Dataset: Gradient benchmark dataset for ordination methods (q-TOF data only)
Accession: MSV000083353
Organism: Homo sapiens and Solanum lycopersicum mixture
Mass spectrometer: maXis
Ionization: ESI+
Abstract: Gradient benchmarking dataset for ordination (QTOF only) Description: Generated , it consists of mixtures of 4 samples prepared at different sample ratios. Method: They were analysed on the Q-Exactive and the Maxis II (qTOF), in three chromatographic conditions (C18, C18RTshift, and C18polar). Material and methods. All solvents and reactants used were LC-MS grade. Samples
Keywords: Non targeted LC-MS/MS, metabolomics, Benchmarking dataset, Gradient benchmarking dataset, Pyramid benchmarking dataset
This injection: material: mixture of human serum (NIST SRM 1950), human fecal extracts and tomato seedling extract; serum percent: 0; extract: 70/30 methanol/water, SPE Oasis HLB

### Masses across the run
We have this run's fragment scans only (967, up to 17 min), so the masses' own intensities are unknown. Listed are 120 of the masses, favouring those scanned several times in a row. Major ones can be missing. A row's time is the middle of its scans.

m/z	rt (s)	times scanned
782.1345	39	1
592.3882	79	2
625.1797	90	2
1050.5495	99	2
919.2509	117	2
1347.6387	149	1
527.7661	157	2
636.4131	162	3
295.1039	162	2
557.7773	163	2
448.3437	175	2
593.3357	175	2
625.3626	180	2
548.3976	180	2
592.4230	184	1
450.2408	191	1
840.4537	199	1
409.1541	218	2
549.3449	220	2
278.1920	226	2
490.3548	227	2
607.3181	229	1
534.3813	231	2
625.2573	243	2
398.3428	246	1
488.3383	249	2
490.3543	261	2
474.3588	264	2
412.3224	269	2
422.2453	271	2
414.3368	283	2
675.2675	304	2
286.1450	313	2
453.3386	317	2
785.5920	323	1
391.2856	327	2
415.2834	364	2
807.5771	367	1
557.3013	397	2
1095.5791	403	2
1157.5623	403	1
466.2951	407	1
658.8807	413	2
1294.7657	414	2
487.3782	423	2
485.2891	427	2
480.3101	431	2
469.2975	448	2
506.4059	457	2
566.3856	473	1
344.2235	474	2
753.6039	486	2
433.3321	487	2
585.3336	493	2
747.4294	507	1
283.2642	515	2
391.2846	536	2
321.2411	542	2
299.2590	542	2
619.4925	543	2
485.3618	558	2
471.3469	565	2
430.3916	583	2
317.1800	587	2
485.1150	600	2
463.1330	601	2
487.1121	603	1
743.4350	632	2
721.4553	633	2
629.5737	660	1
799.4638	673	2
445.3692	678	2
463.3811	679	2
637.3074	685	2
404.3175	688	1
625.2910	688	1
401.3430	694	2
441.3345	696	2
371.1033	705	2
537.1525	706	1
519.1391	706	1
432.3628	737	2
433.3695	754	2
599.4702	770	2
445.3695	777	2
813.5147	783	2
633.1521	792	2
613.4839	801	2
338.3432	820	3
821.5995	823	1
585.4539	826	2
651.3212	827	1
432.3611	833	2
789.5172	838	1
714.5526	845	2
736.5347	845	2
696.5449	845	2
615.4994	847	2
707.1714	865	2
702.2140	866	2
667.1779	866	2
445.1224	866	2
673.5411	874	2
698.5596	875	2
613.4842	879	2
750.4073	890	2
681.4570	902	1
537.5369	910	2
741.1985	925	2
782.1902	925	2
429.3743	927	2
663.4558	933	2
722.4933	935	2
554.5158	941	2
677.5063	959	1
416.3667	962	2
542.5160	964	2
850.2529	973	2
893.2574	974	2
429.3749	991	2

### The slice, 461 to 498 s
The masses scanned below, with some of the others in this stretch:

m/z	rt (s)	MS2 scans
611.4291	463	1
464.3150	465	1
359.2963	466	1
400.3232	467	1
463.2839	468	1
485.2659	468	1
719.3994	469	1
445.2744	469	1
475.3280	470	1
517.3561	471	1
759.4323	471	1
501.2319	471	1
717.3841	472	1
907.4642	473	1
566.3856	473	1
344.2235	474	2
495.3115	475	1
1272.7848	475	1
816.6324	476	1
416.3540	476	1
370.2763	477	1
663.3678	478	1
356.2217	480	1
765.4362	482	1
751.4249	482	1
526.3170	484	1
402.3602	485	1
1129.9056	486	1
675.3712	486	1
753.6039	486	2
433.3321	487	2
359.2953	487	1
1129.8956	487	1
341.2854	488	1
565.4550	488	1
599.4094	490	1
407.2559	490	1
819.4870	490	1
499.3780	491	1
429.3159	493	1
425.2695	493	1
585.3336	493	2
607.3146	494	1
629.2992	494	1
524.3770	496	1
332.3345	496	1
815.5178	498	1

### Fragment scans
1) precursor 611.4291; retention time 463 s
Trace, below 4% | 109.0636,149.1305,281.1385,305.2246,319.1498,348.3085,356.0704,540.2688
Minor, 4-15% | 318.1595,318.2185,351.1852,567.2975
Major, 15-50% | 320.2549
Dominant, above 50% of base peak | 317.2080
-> Tentative composition C36H60NaO6+. This scan alone may not settle the call.
Fragment ions: 318.2185: C20H30O3+•; 317.2080: C18H30NaO3+

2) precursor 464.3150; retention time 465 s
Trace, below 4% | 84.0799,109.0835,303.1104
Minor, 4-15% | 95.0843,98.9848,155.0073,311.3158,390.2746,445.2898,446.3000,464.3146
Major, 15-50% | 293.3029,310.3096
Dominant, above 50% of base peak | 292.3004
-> A weak lead: LPE O-18:2, C23H46NO6P, [M+H]+. This scan alone may not settle the call.
Fragment ions: 464.3146: C23H47NO6P+ precursor; 310.3096: C20H40NO+; 292.3004: C20H38N+; 98.9848: H4O4P+

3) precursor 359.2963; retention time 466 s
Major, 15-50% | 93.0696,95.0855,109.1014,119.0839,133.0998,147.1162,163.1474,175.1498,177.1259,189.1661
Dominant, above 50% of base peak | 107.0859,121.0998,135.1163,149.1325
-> Tentatively Lithocholic acid, CC(CCC(=O)O)C1CCC2C3CCC4CC(O)CCC4(C)C3CCC12C or a related isomer (C24H40O3, [M+H-H2O]+). Class: Steroids and steroid derivatives.
Possible structures for C24H40O3 [M+H-H2O]+ (probability): Lithocholic acid, CC(CCC(=O)O)C1CCC2C3CCC4CC(O)CCC4(C)C3CCC12C (0.48); CC(CCC(=O)O)C1CCC2C3CCC4CCCC(O)C4(C)C3CCC12C (0.04); CC(CCC1CCC2C3CCC4CC(O)CCC4(C)C3CCC12C)C(=O)O (0.03); something else (0.45)
Fragment ions: 163.1474: C12H19+; 149.1325: C11H17+; 147.1162: C11H15+; 135.1163: C10H15+; 109.1014: C8H13+; 107.0859: C8H11+; 95.0855: C7H11+; 93.0696: C7H9+

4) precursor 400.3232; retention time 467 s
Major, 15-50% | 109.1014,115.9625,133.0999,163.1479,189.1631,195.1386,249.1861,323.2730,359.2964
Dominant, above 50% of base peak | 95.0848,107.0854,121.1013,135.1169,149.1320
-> Composition C26H42NO2+; not identified further. Class: Steroids and steroid derivatives. This scan alone may not settle the call.
Fragment ions: 359.2964: C24H39O2+; 323.2730: C24H35+; 249.1861: C16H25O2+; 195.1386: C12H19O2+; 189.1631: C14H21+; 163.1479: C12H19+; 149.1320: C11H17+; 135.1169: C10H15+; 121.1013: C9H13+; 109.1014: C8H13+; 107.0854: C8H11+; 95.0848: C7H11+

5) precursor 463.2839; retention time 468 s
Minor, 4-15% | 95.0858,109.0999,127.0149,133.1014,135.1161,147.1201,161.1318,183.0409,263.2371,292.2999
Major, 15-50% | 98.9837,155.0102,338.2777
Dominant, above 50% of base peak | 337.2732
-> Tentatively CCCCCC=CCC=CCCCCCCCC(=O)OCC(O)COP(=O)(O)OCC or a related isomer (C23H43O7P, [M+H]+). Class: Glycerophospholipids.
Possible structures for C23H43O7P [M+H]+ (probability): CCCCCC=CCC=CCCCCCCCC(=O)OCC(O)COP(=O)(O)OCC (0.23); CCCCCC=CCC=CCCCCCCCC(=O)OC(CO)COP(=O)(O)OCC (in silico) (0.05); something else (0.72)
Fragment ions: 337.2732: C21H37O3+; 263.2371: C18H31O+; 183.0409: C5H12O5P+; 161.1318: C12H17+; 155.0102: C3H8O5P+; 135.1161: C10H15+; 133.1014: C10H13+; 127.0149: C2H8O4P+; 98.9837: H4O4P+; 95.0858: C7H11+

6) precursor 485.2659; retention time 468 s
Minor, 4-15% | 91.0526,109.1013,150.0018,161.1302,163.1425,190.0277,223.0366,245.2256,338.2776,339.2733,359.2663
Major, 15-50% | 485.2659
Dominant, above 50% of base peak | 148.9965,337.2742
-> Comes out with scan 5, and together they fit one molecule, C23H43O7P, as [M+H]+ there and [M+Na]+ here. Tentatively CCCCCC=CCC=CCCCCCCCC(=O)OCC(O)COP(=O)(O)OCC or a related isomer (C23H43O7P, [M+Na]+). Class: Glycerophospholipids.
Possible structures for C23H43O7P [M+Na]+ (probability): CCCCCC=CCC=CCCCCCCCC(=O)OCC(O)COP(=O)(O)OCC (0.18); CCCCCC=CCC=CCCCCCCCC(=O)OCC(O)COP(=O)(OC)OC (in silico) (0.07); something else (0.75)
Fragment ions: 485.2659: C23H43NaO7P+ precursor; 337.2742: C21H37O3+; 245.2256: C18H29+; 148.9965: C2H7NaO4P+; 109.1013: C8H13+

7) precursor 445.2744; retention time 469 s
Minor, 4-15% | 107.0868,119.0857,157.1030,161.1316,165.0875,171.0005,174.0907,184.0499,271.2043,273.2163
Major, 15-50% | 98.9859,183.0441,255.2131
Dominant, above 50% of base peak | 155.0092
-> Tentative composition C23H42O6P+. This ion alone may not settle the call.

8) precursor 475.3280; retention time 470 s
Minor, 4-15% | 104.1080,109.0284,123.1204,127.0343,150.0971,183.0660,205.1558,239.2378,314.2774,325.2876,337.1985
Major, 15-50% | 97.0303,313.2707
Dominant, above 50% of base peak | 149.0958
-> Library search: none. No confident formula. Small ions: 109.0284 C6H5O2+.

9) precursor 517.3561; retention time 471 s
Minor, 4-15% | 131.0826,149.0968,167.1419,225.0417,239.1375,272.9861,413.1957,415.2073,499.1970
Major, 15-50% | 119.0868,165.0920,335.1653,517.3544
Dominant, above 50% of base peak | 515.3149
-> Tentative composition C31H49O6+. This scan alone may not settle the call. Much of the strong signal is not assigned to this ion.

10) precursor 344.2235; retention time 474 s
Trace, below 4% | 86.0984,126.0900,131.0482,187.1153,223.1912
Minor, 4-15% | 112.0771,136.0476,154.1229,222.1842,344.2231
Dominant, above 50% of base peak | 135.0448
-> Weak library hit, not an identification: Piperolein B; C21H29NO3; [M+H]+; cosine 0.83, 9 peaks. Ranked ion formulas (unconfirmed): C21H30NO3+ 0.56. Top candidate: [M+H]+ of C21H29NO3. Assuming C21H30NO3+: fragments: 222.1842 C14H24NO+, 154.1229 C9H16NO+, 135.0448 C8H7O2+.

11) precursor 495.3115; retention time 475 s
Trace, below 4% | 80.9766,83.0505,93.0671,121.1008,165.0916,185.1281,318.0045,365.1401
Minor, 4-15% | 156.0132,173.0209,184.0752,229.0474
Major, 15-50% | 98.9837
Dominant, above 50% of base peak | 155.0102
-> Ion C24H48O8P+, likely [M+H]+ of C24H47O8P; structure open. Class: Glycerophospholipids.
Fragment ions: 229.0474: C6H14O7P+; 173.0209: C3H10O6P+; 155.0102: C3H8O5P+; 98.9837: H4O4P+

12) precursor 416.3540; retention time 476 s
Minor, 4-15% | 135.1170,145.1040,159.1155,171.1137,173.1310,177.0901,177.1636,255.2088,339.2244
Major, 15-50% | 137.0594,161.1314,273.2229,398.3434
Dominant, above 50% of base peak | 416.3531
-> Tentative composition C27H46NO2+.

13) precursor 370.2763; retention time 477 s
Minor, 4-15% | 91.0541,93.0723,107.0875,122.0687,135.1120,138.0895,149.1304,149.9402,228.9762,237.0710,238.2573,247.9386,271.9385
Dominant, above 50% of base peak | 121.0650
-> Composition C24H36NO2+; not identified further.
Fragment ions: 121.0650: C8H9O+; 91.0541: C7H7+

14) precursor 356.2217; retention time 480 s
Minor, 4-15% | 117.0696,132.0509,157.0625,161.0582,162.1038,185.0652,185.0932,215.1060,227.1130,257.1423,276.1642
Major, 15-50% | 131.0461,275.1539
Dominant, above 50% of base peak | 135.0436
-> Composition C22H30NO3+; not identified further. Class: Benzodioxoles. This scan alone may not settle the call.
Fragment ions: 215.1060: C14H15O2+; 135.0436: C8H7O2+; 117.0696: C9H9+

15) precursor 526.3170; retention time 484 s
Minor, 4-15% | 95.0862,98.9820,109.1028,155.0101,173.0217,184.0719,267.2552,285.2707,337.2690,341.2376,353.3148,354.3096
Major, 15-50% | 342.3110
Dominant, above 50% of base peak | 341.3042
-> Composition C24H49NO9P+; not identified further.
Fragment ions: 341.3042: C21H41O3+; 173.0217: C3H10O6P+; 155.0101: C3H8O5P+; 95.0862: C7H11+

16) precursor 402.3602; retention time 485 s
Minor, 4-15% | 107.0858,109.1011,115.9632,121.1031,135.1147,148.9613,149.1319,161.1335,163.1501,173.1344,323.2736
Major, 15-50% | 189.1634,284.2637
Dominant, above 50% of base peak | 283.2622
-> Tentative composition C23H48NO4+.
Possible structures for C23H44O4 [M+NH4]+ (probability): 2-hydroxy myristic acid-C9:0, CCCCCCCCCCCC(CC(=O)O)OC(=O)CCCCCCCC (0.23); 3-heptanoyloxyhexadecanoic acid, CCCCCCCCCCCCCC(CC(=O)O)OC(=O)CCCCCC (0.07); CC(C)(O)CCCC(CCC(O)C(C)(C)O)C1CCC2C(O)CCCC21C (0.06); something else (0.64)
Fragment ions: 283.2622: C18H35O2+; 189.1634: C14H21+; 161.1335: C12H17+; 149.1319: C11H17+; 109.1011: C8H13+; 107.0858: C8H11+

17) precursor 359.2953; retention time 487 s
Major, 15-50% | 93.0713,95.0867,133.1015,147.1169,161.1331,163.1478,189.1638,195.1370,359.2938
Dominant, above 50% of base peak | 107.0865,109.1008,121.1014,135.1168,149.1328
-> Tentatively Lithocholic acid, CC(CCC(=O)O)C1CCC2C3CCC4CC(O)CCC4(C)C3CCC12C or a related isomer (C24H40O3, [M+H-H2O]+). Class: Steroids and steroid derivatives.
Possible structures for C24H40O3 [M+H-H2O]+ (probability): Lithocholic acid, CC(CCC(=O)O)C1CCC2C3CCC4CC(O)CCC4(C)C3CCC12C (0.48); CC(CCC(=O)O)C1CCC2C3CCC4CCCC(O)C4(C)C3CCC12C (0.04); CC(CCC1CCC2C3CCC4CC(O)CCC4(C)C3CCC12C)C(=O)O (0.03); something else (0.45)
Fragment ions: 359.2938: C24H39O2+ precursor; 195.1370: C12H19O2+; 189.1638: C14H21+; 163.1478: C12H19+; 161.1331: C12H17+; 149.1328: C11H17+; 147.1169: C11H15+; 135.1168: C10H15+; 133.1015: C10H13+; 121.1014: C9H13+; 109.1008: C8H13+; 107.0865: C8H11+

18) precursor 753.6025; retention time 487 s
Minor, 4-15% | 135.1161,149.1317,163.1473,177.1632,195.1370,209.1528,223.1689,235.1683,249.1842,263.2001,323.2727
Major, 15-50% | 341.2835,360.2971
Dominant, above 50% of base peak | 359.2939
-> Comes out with scan 17, and the two masses fit one molecule, C24H40O3, as [M+H-H2O]+ there and [2M+H]+ here. So this ion is probably C48H81O6+.
Fragment ions: 359.2939: C24H39O2+; 341.2835: C24H37O+; 323.2727: C24H35+; 263.2001: C17H27O2+; 249.1842: C16H25O2+; 235.1683: C15H23O2+; 223.1689: C14H23O2+; 209.1528: C13H21O2+; 195.1370: C12H19O2+; 177.1632: C13H21+; 163.1473: C12H19+; 149.1317: C11H17+; 135.1161: C10H15+

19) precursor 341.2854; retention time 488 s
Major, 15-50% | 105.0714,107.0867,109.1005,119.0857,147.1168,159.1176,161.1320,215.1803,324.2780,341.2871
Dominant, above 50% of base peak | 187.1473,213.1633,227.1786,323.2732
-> Composition C24H37O+; not identified further. Class: Steroids and steroid derivatives.
Fragment ions: 341.2871: C24H37O+ precursor; 323.2732: C24H35+; 227.1786: C17H23+; 215.1803: C16H23+; 213.1633: C16H21+; 187.1473: C14H19+; 161.1320: C12H17+; 159.1176: C12H15+; 147.1168: C11H15+; 119.0857: C9H11+; 109.1005: C8H13+

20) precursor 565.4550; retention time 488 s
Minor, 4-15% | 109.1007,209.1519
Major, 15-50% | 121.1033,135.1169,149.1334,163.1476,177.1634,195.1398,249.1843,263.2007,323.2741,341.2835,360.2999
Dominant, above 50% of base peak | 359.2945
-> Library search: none. No confident formula. Small ions: 163.1476 C12H19+, 135.1169 C10H15+, 109.1007 C8H13+.

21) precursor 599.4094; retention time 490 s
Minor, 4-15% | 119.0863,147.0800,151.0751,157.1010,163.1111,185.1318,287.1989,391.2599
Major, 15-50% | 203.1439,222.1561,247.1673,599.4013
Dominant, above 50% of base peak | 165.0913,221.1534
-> Tentative composition C40H55O4+. Class: Prenol lipids.
Fragment ions: 221.1534: C14H21O2+; 203.1439: C14H19O+; 185.1318: C14H17+; 165.0913: C10H13O2+; 163.1111: C11H15O+; 157.1010: C12H13+; 151.0751: C9H11O2+; 147.0800: C10H11O+; 119.0863: C9H11+

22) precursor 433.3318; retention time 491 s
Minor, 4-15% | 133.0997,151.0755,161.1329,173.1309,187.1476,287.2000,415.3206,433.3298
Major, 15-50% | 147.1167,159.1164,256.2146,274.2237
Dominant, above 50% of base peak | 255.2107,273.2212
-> Composition C27H45O4+; not identified further.
Fragment ions: 433.3298: C27H45O4+ precursor; 415.3206: C27H43O3+; 287.2000: C19H27O2+; 273.2212: C19H29O+; 255.2107: C19H27+; 187.1476: C14H19+; 161.1329: C12H17+; 159.1164: C12H15+; 151.0755: C9H11O2+; 147.1167: C11H15+

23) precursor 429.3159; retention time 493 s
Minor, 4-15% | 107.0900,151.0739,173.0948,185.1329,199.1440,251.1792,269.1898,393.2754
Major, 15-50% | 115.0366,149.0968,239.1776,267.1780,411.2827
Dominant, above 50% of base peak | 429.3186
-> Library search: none. No confident formula. Small ions: 149.0968 C10H13O+.

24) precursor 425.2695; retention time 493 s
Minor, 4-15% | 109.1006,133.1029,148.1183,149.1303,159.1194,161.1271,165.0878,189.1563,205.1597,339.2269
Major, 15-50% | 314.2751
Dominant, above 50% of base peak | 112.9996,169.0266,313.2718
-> Ion C20H42O7P+, likely [M+H]+ of C20H41O7P; structure open. Class: Glycerophospholipids. This scan alone may not settle the call.
Possible structures for C20H41O7P [M+H]+ (probability): CCCCCCCCCCCCCCCC(=O)OCC(O)COP(=O)(O)OC (0.49); CCCCCCCCCCCCCCCC(=O)OC(CO)COP(=O)(O)OC (in silico) (0.04); something else (0.47)
Fragment ions: 205.1597: C14H21O+; 169.0266: C4H10O5P+; 112.9996: CH6O4P+; 109.1006: C8H13+

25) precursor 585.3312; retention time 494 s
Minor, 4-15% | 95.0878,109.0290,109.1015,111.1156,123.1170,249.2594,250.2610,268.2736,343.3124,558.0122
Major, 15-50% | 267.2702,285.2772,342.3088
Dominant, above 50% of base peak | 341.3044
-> Tentative composition C27H53O11S+. This scan alone may not settle the call.

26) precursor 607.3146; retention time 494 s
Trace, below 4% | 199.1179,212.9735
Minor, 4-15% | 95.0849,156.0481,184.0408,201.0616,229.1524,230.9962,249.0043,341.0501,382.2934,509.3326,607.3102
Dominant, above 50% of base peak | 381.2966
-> Probably SQMG 18:0, C27H52O11S, as [M+Na]+. This scan alone may not settle the call.
Fragment ions: 607.3102: C27H52NaO11S+ precursor; 509.3326: C25H49O10+; 381.2966: C21H42NaO4+; 341.0501: C9H18NaO10S+; 230.9962: C8H7O6S+; 95.0849: C7H11+

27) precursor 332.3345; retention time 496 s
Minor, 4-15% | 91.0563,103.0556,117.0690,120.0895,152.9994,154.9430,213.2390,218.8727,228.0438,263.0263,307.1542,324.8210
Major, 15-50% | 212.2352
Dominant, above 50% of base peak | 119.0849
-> Tentatively dodecyl-[(4-ethylphenyl)methyl]-dimethylazanium, CCCCCCCCCCCC[N+](C)(C)Cc1ccc(CC)cc1 or a related isomer (C23H42N, [M]+). This scan alone may not settle the call.
Fragment ions: 119.0849: C9H11+; 117.0690: C9H9+

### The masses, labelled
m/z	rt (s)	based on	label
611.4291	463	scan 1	tentatively C36H60NaO6+
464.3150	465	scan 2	tentatively LPE O-18:2, C23H46NO6P [M+H]+
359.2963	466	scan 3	tentatively Lithocholic acid or an isomer, C24H40O3 [M+H-H2O]+
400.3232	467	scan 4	probably C26H42NO2+
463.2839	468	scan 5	tentatively CCCCCC=CCC=CCCCCCCCC(=O)OCC(O)COP(=O)(O)OCC or an isomer, C23H43O7P [M+H]+
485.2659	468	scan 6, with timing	probably [M+Na]+ of the molecule that gives 463.2839 (tentatively CCCCCC=CCC=CCCCCCCCC(=O)OCC(O)COP(=O)(O)OCC or an isomer)
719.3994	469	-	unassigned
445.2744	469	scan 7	tentatively C23H42O6P+
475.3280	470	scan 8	unassigned
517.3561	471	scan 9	tentatively C31H49O6+ (the spectrum may be mixed)
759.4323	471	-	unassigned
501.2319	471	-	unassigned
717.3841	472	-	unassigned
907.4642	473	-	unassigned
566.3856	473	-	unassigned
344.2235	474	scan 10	unassigned
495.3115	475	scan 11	probably C24H47O8P [M+H]+
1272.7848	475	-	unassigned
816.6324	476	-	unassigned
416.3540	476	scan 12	tentatively C27H46NO2+
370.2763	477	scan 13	C24H36NO2+
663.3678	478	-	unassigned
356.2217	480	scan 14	probably C22H30NO3+
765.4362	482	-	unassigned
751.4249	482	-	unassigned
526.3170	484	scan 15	C24H49NO9P+
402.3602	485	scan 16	tentatively C23H48NO4+
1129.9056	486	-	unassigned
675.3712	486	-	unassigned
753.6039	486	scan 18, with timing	probably [2M+H]+ of the molecule that gives 359.2953 (tentatively Lithocholic acid or an isomer)
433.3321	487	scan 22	C27H45O4+
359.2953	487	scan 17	tentatively Lithocholic acid or an isomer, C24H40O3 [M+H-H2O]+
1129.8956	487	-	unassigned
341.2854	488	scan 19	C24H37O+
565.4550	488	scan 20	unassigned
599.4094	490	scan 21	tentatively C40H55O4+
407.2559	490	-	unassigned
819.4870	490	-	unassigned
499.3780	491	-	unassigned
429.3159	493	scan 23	unassigned
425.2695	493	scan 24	probably C20H41O7P [M+H]+
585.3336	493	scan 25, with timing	probably [M+H]+ of the molecule that gives 607.3146 (likely SQMG 18:0)
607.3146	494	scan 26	likely SQMG 18:0, C27H52O11S [M+Na]+
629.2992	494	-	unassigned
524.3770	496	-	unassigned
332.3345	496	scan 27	tentatively dodecyl-[(4-ethylphenyl)methyl]-dimethylazanium or an isomer, C23H42N [M]+, usually a lab contaminant
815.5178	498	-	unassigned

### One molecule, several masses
- At 468 s, 2 masses probably come from one molecule, tentatively CCCCCC=CCC=CCCCCCCCC(=O)OCC(O)COP(=O)(O)OCC or an isomer (C23H43O7P): 463.2839 [M+H]+ and 485.2659 [M+Na]+.
- At 487 s, 2 masses probably come from one molecule, tentatively Lithocholic acid or an isomer (C24H40O3): 359.2953 [M+H-H2O]+ and 753.6039 [2M+H]+.
- At 494 s, 2 masses probably come from one molecule, likely SQMG 18:0 (C27H52O11S): 607.3146 [M+Na]+ and 585.3336 [M+H]+.